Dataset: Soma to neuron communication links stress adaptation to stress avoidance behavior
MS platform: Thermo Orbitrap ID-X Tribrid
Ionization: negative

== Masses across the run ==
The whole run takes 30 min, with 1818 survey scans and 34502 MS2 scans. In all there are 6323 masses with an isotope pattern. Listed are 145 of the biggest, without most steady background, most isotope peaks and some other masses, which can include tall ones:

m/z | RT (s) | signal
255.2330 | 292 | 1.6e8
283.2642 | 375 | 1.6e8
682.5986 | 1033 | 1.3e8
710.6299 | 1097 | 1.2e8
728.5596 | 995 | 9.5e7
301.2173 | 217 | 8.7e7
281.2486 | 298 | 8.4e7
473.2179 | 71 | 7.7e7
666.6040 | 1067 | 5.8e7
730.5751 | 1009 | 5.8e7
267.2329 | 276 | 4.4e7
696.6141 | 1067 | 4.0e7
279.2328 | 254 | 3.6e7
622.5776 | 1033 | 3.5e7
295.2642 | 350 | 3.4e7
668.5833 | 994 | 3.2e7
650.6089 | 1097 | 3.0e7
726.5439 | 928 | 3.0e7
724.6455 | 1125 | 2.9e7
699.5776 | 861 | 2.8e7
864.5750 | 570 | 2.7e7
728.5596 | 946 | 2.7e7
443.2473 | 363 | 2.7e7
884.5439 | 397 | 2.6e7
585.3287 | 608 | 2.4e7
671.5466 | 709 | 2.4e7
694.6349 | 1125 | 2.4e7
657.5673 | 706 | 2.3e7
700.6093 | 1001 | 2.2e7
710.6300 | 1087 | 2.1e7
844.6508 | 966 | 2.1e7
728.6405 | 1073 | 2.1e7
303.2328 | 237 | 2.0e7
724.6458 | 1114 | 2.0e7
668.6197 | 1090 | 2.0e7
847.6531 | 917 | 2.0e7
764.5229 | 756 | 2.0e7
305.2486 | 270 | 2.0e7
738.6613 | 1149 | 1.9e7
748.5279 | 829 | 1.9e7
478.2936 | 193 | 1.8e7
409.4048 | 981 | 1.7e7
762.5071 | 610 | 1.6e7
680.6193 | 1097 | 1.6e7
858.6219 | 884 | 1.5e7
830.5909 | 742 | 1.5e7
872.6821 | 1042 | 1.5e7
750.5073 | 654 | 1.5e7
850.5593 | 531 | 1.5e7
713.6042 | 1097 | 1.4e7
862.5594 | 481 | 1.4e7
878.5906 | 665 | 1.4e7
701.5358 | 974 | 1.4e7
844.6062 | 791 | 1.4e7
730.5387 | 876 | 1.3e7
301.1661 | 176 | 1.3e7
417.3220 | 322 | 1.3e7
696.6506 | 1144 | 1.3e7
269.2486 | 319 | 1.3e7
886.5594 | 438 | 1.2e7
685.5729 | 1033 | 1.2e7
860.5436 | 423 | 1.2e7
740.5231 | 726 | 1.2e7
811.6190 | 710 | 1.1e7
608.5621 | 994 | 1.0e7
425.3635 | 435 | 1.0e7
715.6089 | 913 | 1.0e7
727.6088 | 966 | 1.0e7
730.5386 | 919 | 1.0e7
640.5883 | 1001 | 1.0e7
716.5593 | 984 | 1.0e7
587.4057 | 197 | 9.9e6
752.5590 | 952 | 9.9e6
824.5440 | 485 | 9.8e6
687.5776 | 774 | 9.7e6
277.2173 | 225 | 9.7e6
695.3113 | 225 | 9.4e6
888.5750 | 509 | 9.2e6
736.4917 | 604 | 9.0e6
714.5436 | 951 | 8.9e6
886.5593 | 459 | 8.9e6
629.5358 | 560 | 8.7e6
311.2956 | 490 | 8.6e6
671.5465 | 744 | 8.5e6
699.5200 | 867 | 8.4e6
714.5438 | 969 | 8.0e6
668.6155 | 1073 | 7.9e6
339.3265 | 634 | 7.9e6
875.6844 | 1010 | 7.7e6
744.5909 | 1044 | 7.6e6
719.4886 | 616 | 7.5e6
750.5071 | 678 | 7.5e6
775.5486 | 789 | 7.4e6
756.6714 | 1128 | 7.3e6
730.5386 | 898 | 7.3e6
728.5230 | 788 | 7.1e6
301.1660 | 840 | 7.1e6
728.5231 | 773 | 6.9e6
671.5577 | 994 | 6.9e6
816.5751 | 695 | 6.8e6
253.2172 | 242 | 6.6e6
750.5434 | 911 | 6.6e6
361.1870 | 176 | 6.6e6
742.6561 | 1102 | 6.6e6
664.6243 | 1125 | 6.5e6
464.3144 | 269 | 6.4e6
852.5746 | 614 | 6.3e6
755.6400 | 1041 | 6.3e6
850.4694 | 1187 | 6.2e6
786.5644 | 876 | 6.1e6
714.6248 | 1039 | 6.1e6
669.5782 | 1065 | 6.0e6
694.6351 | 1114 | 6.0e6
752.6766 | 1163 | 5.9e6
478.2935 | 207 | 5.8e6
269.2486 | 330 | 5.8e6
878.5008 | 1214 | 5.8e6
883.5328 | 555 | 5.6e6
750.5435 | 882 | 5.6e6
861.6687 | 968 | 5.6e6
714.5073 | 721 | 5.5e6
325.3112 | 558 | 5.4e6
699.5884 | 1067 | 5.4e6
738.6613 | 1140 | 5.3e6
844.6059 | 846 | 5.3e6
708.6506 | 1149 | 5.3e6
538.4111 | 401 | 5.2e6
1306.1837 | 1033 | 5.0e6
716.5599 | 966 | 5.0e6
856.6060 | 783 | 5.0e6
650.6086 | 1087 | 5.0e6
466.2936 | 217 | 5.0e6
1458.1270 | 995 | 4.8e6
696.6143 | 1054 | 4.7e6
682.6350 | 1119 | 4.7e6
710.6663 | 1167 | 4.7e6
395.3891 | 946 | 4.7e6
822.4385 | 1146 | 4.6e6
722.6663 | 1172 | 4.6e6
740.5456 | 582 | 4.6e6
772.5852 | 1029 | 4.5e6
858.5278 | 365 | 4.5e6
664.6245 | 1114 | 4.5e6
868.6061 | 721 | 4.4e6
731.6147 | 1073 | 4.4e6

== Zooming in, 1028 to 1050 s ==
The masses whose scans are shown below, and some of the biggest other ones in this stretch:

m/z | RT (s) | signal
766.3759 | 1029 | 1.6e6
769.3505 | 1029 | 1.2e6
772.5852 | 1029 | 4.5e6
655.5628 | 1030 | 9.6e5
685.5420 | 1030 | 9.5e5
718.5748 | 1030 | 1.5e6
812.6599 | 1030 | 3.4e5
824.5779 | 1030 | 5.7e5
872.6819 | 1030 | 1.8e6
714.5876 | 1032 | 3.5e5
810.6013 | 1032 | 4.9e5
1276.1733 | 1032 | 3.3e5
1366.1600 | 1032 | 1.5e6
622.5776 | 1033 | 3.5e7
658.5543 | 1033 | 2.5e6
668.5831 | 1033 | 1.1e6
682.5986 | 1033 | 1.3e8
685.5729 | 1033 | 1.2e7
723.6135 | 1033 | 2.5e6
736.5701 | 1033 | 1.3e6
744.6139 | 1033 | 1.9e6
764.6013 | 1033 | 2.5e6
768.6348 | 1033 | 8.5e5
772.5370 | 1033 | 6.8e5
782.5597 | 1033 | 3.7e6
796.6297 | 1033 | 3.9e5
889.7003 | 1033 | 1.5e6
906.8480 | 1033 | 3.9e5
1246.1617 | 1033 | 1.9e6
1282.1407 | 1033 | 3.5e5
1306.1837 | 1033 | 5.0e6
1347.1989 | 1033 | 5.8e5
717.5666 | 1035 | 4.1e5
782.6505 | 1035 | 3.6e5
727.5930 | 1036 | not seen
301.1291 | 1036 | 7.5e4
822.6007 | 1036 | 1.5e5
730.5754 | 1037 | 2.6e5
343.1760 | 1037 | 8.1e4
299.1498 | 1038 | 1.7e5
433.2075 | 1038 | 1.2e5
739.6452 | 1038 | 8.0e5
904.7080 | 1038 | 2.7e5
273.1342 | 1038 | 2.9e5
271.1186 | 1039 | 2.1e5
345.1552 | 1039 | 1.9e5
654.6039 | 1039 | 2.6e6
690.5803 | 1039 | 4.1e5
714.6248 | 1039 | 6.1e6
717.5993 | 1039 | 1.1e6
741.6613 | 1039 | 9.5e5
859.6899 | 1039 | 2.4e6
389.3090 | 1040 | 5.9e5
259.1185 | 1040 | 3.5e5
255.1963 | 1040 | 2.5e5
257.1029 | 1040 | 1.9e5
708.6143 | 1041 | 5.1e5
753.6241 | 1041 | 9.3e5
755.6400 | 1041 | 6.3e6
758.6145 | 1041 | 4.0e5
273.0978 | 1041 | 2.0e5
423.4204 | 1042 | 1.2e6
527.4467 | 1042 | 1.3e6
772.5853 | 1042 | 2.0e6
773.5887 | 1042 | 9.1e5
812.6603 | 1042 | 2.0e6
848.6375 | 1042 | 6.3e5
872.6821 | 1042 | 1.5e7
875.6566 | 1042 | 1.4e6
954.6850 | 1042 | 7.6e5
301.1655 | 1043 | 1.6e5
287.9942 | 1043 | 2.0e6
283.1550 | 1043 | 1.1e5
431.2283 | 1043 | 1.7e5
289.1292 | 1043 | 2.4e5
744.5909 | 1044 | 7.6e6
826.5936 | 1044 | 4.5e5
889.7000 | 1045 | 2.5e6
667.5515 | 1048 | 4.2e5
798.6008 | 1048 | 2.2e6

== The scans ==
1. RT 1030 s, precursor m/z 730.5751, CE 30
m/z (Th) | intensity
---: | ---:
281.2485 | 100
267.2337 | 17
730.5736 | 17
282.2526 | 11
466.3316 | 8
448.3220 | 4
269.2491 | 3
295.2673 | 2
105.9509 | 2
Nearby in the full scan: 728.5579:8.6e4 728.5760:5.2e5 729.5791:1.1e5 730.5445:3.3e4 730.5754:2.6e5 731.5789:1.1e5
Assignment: A weak lead: PE O-36:1, C41H82NO7P, [M-H]-. Confidence 0.56.
Annotated peaks:
730.5736 C41H81NO7P- (precursor)
466.3316 C23H49NO6P-
281.2485 C18H33O2-
267.2337 C17H31O2-

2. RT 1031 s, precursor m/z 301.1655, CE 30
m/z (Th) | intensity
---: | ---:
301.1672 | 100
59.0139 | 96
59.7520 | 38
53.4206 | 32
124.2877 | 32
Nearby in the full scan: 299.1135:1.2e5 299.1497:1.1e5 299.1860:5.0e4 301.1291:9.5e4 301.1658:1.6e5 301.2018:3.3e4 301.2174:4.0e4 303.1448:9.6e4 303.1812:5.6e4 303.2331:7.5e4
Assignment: Composition C15H25O6-; not identified further. A better scan would help confirm this. The spectrum may be mixed.

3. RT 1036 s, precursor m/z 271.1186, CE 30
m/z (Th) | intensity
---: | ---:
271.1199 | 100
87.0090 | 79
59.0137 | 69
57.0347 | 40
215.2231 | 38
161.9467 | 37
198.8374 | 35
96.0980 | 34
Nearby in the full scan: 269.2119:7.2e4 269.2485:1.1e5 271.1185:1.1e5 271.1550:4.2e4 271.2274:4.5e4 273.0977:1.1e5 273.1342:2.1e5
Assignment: Composition C13H19O6-; not identified further. A better scan would help confirm this. Confidence 0.97.
Annotated peaks:
271.1199 C13H19O6- (precursor)
87.0090 C3H3O3-
59.0137 C2H3O2-
57.0347 C3H5O-

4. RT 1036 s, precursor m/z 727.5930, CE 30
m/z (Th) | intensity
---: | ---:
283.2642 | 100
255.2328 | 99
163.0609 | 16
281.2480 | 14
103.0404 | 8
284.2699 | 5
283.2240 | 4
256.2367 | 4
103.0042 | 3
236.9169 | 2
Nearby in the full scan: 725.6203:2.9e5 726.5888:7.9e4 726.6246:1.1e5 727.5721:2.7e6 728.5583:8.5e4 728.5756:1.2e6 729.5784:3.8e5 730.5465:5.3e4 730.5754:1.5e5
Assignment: Unassigned.

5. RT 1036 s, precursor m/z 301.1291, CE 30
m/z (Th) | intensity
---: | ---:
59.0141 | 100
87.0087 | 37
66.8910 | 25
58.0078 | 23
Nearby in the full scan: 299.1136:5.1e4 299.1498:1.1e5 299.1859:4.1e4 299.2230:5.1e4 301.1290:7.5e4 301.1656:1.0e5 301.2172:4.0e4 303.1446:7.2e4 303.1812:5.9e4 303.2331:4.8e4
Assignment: Composition C14H21O7-; not identified further. Confidence 0.90.
Annotated peaks:
87.0087 C3H3O3-
59.0141 C2H3O2-

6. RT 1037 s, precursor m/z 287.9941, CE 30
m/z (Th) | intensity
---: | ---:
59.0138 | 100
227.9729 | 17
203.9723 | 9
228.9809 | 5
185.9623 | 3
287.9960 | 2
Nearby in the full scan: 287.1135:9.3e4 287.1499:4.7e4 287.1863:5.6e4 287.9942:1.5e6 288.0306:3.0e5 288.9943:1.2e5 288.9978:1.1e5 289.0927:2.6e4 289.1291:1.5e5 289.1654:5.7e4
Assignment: Losses from the precursor: C2H4O2 to 227.9729. Ranked ion formulas (unconfirmed): C8H8N3O5P2- 0.64. The first would be C8H9N3O5P2 as [M-H]-. Under C8H8N3O5P2-: fragments: 227.9729 C6H4N3O3P2-, 59.0138 C2H3O2-.

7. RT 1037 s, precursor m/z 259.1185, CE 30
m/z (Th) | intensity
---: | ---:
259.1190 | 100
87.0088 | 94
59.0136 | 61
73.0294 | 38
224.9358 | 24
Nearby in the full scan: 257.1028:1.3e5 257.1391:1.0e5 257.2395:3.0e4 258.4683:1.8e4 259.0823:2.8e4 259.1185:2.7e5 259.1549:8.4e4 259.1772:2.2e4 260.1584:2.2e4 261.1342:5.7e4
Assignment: Likely formula C12H20O6 ([M-H]-, ion C12H19O6-). Confidence 0.75.
Annotated peaks:
259.1190 C12H19O6- (precursor)
87.0088 C3H3O3-
73.0294 C3H5O2-
59.0136 C2H3O2-

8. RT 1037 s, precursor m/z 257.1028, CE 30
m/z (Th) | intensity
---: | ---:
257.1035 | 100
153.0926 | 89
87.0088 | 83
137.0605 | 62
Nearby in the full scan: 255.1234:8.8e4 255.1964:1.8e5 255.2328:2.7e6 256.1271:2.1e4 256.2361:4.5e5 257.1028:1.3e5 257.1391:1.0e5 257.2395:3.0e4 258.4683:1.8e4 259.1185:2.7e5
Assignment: Composition C12H17O6-; not identified further. Confidence 0.99.
Annotated peaks:
257.1035 C12H17O6- (precursor)
153.0926 C9H13O2-
137.0605 C8H9O2-
87.0088 C3H3O3-

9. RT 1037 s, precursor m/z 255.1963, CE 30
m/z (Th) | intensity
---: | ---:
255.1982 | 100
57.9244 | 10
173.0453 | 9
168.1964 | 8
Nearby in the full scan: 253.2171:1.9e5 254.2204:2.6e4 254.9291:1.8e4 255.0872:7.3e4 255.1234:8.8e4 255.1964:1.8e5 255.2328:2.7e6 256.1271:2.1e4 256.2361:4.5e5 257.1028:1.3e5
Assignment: Composition C15H27O3-; not identified further. A better scan would help confirm this. The spectrum may be mixed.

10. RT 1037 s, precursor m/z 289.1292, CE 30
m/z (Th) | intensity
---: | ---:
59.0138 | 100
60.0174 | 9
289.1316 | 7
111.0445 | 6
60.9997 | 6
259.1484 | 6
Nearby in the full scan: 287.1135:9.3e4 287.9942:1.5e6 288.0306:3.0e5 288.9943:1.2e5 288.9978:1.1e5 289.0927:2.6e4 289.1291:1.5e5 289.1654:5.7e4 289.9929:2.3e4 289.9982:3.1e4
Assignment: Composition C13H21O7-; not identified further. Confidence 0.90.
Annotated peaks:
289.1316 C13H21O7- (precursor)
111.0445 C6H7O2-
59.0138 C2H3O2-

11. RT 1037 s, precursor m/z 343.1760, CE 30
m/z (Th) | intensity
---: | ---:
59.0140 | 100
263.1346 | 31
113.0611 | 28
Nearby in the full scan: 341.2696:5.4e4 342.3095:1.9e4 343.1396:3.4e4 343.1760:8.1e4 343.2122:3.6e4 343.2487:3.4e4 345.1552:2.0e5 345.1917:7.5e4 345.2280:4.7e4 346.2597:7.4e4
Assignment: Composition C17H27O7-; not identified further. Confidence 0.95.
Annotated peaks:
113.0611 C6H9O2-
59.0140 C2H3O2-

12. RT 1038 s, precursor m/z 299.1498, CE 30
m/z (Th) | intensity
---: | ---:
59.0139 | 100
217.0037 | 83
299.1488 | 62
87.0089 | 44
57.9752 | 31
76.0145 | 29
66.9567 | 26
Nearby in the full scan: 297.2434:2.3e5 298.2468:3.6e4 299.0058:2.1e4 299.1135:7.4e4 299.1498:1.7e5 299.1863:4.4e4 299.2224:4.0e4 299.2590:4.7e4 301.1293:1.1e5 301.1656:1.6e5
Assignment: Best ion formula, uncertain: C15H23O6-. A better scan would help confirm this. The spectrum may be mixed.

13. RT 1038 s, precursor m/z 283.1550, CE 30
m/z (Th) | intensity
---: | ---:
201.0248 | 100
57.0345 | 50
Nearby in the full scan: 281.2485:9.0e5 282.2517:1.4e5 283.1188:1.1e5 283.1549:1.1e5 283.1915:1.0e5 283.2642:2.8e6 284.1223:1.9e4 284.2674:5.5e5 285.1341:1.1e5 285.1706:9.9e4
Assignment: Composition C15H23O5-; not identified further. A better scan would help confirm this. The spectrum may be mixed.

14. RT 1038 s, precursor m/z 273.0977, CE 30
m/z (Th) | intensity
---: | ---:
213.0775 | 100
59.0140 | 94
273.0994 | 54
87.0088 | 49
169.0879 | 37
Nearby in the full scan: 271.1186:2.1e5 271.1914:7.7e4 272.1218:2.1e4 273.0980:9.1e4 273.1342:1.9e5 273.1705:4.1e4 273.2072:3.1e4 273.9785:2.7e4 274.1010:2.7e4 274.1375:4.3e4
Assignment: Composition C12H17O7-; not identified further. Confidence 0.99.
Annotated peaks:
273.0994 C12H17O7- (precursor)
213.0775 C10H13O5- (loss of C2H4O2)
169.0879 C9H13O3-
87.0088 C3H3O3-
59.0140 C2H3O2-

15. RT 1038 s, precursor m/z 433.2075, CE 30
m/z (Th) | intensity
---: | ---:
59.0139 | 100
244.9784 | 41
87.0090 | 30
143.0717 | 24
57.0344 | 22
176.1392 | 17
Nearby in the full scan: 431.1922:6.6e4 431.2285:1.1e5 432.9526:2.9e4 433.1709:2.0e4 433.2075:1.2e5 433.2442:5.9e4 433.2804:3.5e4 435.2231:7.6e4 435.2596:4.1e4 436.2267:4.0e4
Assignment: Best ion formula, uncertain: C20H33O10-. A better scan would help confirm this. Confidence 0.88. The spectrum may be mixed.
Annotated peaks:
143.0717 C7H11O3-
87.0090 C3H3O3-
59.0139 C2H3O2-
57.0344 C3H5O-

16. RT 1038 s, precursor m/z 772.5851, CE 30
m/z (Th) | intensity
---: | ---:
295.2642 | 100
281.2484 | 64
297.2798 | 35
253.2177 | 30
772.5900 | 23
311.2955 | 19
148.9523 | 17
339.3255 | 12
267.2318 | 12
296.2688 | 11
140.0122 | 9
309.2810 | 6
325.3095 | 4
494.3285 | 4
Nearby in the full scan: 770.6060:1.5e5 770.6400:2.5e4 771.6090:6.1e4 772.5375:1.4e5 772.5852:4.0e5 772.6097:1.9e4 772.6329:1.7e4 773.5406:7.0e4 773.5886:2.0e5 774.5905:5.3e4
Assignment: Level 3: PE 38:1 | C43H84NO8P | [M-H]-.
Annotated peaks:
772.5900 C43H83NO8P- (precursor)
311.2955 C20H39O2-
297.2798 C19H37O2-
295.2642 C19H35O2-
281.2484 C18H33O2-
253.2177 C16H29O2-
148.9523 C2NO5P-•
140.0122 C2H7NO4P-

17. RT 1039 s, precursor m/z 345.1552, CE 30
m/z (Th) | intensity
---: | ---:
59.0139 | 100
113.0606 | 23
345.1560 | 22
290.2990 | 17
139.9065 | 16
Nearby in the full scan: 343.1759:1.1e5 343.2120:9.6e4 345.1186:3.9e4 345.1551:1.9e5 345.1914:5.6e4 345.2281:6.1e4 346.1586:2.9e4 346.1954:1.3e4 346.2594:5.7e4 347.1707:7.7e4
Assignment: Composition C16H25O8-; not identified further. Confidence 0.97.
Annotated peaks:
345.1560 C16H25O8- (precursor)
113.0606 C6H9O2-
59.0139 C2H3O2-

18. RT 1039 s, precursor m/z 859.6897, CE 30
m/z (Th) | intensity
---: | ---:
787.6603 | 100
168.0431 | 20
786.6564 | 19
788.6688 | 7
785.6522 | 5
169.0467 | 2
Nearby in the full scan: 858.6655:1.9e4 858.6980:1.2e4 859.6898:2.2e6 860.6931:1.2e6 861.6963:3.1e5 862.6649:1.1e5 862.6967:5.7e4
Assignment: Likely the lipid SM 41:1;O2 (C46H93N2O6P, [M+CH3COO]-). Confidence 0.89.
Annotated peaks:
787.6603 C46H92O7P- (loss of C2H4N2O)
785.6522 C45H90N2O6P- (loss of C3H6O2)
168.0431 C4H11NO4P-

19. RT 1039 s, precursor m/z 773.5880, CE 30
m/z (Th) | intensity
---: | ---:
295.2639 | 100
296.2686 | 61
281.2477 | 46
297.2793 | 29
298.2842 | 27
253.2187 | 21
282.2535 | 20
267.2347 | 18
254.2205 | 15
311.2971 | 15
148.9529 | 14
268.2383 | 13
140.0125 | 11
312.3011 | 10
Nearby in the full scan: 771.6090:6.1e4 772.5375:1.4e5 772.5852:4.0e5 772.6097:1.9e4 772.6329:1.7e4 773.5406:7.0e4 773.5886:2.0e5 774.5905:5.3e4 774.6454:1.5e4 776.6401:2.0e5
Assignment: Lipid PE 38:1 (C43H84NO8P, [M-H]-); chains and positions are not fixed. The selected precursor is its M+1 isotope peak. Confidence 0.92.

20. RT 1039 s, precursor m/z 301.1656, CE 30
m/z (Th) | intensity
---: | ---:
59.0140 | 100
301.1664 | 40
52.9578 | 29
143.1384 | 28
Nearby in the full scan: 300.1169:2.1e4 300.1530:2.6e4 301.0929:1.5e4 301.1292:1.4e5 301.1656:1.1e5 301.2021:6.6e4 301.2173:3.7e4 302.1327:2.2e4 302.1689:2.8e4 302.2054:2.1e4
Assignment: Best ion formula, uncertain: C15H25O6-. Confidence 0.87. The spectrum may be mixed.
Annotated peaks:
301.1664 C15H25O6- (precursor)
59.0140 C2H3O2-

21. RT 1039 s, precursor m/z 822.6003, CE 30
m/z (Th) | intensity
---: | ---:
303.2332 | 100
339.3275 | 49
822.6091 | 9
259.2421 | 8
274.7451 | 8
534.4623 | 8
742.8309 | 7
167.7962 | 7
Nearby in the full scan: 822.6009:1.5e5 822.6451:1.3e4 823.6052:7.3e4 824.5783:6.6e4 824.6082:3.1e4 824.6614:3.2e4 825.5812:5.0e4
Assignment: Likely formula C47H86NO8P ([M-H]-, ion C47H85NO8P-). Confidence 0.97. Likely class: Glycerophospholipids.
Annotated peaks:
822.6091 C47H85NO8P- (precursor)
339.3275 C22H43O2-
303.2332 C20H31O2-

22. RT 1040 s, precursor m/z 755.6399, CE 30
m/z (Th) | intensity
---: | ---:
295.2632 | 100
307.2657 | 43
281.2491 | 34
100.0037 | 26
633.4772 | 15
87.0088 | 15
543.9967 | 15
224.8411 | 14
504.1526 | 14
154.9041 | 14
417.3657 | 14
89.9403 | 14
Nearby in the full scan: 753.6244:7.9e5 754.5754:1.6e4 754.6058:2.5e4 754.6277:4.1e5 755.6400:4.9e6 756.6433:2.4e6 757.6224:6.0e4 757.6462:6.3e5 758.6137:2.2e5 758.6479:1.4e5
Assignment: Unassigned.

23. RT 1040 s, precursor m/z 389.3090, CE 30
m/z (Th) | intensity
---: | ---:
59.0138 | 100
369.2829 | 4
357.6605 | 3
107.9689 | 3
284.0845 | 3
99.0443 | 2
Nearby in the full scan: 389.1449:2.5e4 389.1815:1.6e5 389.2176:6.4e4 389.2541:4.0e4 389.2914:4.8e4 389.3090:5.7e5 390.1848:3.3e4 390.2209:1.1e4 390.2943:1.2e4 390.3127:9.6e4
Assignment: Ranked ion formulas (unconfirmed): C22H45O3S- 0.57. The first would be C22H46O3S as [M-H]-.

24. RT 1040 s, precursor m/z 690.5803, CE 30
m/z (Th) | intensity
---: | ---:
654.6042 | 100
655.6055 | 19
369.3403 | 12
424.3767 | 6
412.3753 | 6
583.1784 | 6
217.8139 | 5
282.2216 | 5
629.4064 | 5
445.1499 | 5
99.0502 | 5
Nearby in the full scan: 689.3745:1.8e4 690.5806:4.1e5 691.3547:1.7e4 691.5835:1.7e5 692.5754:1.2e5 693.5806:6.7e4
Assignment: Lipid Cer 40:0;O4 (C40H81NO5, [M+Cl]-); chains and positions are not fixed. Another ion of the same compound would help confirm this. Confidence 0.90.
Annotated peaks:
654.6042 C40H80NO5- (loss of HCl)
369.3403 C26H43N-•

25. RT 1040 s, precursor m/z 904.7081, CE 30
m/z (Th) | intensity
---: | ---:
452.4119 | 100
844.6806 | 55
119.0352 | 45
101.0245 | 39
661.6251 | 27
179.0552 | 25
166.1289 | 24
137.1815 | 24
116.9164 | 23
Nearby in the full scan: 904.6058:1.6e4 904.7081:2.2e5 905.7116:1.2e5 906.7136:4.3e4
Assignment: Likely the lipid HexCer 42:0;O4 (C48H95NO10, [M+CH3COO]-). A better scan would help confirm this. Confidence 0.70.
Annotated peaks:
452.4119 C28H54NO3-
179.0552 C6H11O6-
119.0352 C4H7O4-
101.0245 C4H5O3-

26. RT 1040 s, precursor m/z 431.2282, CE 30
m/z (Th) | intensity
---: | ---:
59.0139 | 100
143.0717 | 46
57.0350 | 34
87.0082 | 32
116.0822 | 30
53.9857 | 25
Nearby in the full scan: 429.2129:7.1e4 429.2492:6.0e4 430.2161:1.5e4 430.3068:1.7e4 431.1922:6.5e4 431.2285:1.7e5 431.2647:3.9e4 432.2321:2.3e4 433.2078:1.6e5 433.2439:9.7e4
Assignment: Best ion formula, uncertain: C21H35O9-. Confidence 0.85.
Annotated peaks:
143.0717 C7H11O3-
87.0082 C3H3O3-
59.0139 C2H3O2-
57.0350 C3H5O-

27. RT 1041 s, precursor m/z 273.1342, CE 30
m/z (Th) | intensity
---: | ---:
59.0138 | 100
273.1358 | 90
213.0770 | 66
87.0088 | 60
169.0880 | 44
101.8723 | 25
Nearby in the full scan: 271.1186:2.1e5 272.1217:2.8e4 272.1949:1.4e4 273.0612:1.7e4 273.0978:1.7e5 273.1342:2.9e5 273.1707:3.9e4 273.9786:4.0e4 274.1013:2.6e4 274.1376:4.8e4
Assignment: Composition C13H21O6-; not identified further. Confidence 0.99.
Annotated peaks:
273.1358 C13H21O6- (precursor)
213.0770 C10H13O5- (loss of C3H8O)
87.0088 C3H3O3-
59.0138 C2H3O2-

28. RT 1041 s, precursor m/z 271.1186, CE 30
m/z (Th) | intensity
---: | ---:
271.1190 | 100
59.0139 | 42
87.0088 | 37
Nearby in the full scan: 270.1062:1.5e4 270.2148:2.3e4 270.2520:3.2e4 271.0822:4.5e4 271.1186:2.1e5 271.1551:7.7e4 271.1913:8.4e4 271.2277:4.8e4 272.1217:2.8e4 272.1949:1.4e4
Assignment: Composition C13H19O6-; not identified further. Confidence 0.98.
Annotated peaks:
271.1190 C13H19O6- (precursor)
87.0088 C3H3O3-
59.0139 C2H3O2-

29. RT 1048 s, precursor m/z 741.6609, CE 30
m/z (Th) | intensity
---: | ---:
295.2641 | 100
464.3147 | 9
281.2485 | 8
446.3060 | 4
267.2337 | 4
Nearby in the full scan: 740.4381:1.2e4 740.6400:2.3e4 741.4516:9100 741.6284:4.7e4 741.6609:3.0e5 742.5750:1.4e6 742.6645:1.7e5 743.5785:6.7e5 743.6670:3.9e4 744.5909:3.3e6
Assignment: The ion is best explained as C45H89O7-.
Annotated peaks:
295.2641 C19H35O2-
281.2485 C18H33O2-
267.2337 C17H31O2-

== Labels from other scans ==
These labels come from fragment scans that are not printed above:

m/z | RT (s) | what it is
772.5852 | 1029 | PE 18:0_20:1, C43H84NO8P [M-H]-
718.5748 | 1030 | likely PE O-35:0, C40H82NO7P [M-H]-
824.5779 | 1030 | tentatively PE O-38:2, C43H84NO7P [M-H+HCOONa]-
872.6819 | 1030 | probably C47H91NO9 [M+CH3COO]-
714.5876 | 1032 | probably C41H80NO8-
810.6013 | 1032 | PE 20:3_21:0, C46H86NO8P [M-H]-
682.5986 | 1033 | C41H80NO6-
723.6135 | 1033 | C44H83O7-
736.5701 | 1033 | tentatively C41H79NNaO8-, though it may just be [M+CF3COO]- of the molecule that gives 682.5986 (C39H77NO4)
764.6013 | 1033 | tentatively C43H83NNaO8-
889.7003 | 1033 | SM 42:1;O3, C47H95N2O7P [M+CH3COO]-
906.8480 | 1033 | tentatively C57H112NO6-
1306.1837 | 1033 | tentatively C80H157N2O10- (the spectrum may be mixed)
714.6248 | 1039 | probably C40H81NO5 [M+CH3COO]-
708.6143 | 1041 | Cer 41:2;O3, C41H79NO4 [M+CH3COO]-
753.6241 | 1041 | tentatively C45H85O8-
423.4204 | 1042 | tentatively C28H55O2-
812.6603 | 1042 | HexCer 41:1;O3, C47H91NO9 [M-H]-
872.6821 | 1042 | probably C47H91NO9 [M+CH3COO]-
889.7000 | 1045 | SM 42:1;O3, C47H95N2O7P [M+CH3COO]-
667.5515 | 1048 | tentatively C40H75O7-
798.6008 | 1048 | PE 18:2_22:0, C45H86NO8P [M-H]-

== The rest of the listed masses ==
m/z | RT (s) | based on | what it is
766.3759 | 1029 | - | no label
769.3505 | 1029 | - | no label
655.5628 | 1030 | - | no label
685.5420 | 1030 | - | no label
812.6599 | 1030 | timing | probably [M-H]- of the molecule that gives 872.6819 (C47H91NO9)
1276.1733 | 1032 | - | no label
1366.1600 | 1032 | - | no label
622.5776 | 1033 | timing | probably [M-H]- of the molecule that gives 682.5986 (C39H77NO4)
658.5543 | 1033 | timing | probably [M+Cl]- of the molecule that gives 682.5986 (C39H77NO4)
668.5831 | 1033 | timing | probably [M+HCOO]- of the molecule that gives 682.5986 (C39H77NO4)
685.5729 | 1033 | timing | probably [M+NO3]- of the molecule that gives 682.5986 (C39H77NO4)
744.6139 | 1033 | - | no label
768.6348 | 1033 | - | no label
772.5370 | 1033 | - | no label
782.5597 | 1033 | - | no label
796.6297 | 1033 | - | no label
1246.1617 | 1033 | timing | probably [2M-H]- of the molecule that gives 682.5986 (C39H77NO4)
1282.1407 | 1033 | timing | probably [M+Cl]- of the molecule that gives 1306.1837 (tentatively C78H154N2O8)
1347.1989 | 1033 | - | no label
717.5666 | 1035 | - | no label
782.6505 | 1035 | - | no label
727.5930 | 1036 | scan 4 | no label
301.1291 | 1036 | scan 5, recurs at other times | C14H21O7- (perhaps background, or a peak's tail)
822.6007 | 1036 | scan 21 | probably C47H86NO8P [M-H]-
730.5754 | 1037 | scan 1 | tentatively PE O-36:1, C41H82NO7P [M-H]-
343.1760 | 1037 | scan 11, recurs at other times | C17H27O7- (perhaps background, or a peak's tail)
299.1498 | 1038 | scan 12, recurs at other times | tentatively C15H23O6- (the spectrum may be mixed) (perhaps background, or a peak's tail)
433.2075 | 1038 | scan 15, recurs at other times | tentatively C20H33O10- (the spectrum may be mixed) (perhaps background, or a peak's tail)
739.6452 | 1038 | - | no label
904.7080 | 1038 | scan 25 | likely HexCer 42:0;O4, C48H95NO10 [M+CH3COO]-
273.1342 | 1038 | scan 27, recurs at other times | C13H21O6- (perhaps background, or a peak's tail)
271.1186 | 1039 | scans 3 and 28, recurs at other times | probably C13H19O6- (perhaps background, or a peak's tail)
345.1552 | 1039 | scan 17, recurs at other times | C16H25O8- (perhaps background, or a peak's tail)
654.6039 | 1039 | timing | probably [M-H]- of the molecule that gives 690.5803 (likely Cer 40:0;O4)
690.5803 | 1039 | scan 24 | likely Cer 40:0;O4, C40H81NO5 [M+Cl]-
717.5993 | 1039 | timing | probably [M+NO3]- of the molecule that gives 690.5803 (likely Cer 40:0;O4)
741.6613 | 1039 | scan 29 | C45H89O7-
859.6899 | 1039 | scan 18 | likely SM 41:1;O2, C46H93N2O6P [M+CH3COO]-
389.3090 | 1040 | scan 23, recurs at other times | no label (perhaps background, or a peak's tail)
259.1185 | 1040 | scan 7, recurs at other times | probably C12H20O6 [M-H]- (perhaps background, or a peak's tail)
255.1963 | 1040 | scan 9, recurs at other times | probably C15H27O3- (the spectrum may be mixed) (perhaps background, or a peak's tail)
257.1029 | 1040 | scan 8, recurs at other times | C12H17O6- (perhaps background, or a peak's tail)
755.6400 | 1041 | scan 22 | no label
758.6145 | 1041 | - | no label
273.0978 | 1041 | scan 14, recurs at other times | C12H17O7- (perhaps background, or a peak's tail)
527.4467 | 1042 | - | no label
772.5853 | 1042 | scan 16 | PE 38:1, C43H84NO8P [M-H]-
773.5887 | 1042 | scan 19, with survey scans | probably an isotope peak of 772.5853
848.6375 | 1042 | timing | probably [M+Cl]- of the molecule that gives 812.6603 (HexCer 41:1;O3)
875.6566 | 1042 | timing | probably [M+NO3]- of the molecule that gives 812.6603 (HexCer 41:1;O3)
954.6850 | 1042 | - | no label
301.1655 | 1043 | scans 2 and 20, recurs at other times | probably C15H25O6- (the spectrum may be mixed) (perhaps background, or a peak's tail)
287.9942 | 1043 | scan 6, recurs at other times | no label (perhaps background, or a peak's tail)
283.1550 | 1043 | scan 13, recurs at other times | probably C15H23O5- (the spectrum may be mixed) (perhaps background, or a peak's tail)
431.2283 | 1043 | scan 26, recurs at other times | tentatively C21H35O9- (perhaps background, or a peak's tail)
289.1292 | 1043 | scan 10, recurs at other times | C13H21O7- (perhaps background, or a peak's tail)
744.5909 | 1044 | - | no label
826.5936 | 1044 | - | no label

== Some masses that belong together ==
- At 1030 s, 2 masses probably come from one molecule, C47H91NO9: 872.6819 [M+CH3COO]- and 812.6599 [M-H]-.
- At 1033 s, 6 masses probably come from one molecule, C39H77NO4: 682.5986 [M+CH3COO]-, 622.5776 [M-H]-, 668.5831 [M+HCOO]-, 658.5543 [M+Cl]-, 685.5729 [M+NO3]- and 1246.1617 [2M-H]-.
- At 1033 s, 2 masses probably come from one molecule, C78H154N2O8: 1306.1837 [M+CH3COO]- and 1282.1407 [M+Cl]-.
- At 1039 s, 3 masses probably come from one molecule, likely Cer 40:0;O4 (C40H81NO5): 690.5803 [M+Cl]-, 654.6039 [M-H]- and 717.5993 [M+NO3]-.
- At 1042 s, 3 masses probably come from one molecule, HexCer 41:1;O3 (C47H91NO9): 812.6603 [M-H]-, 848.6375 [M+Cl]- and 875.6566 [M+NO3]-.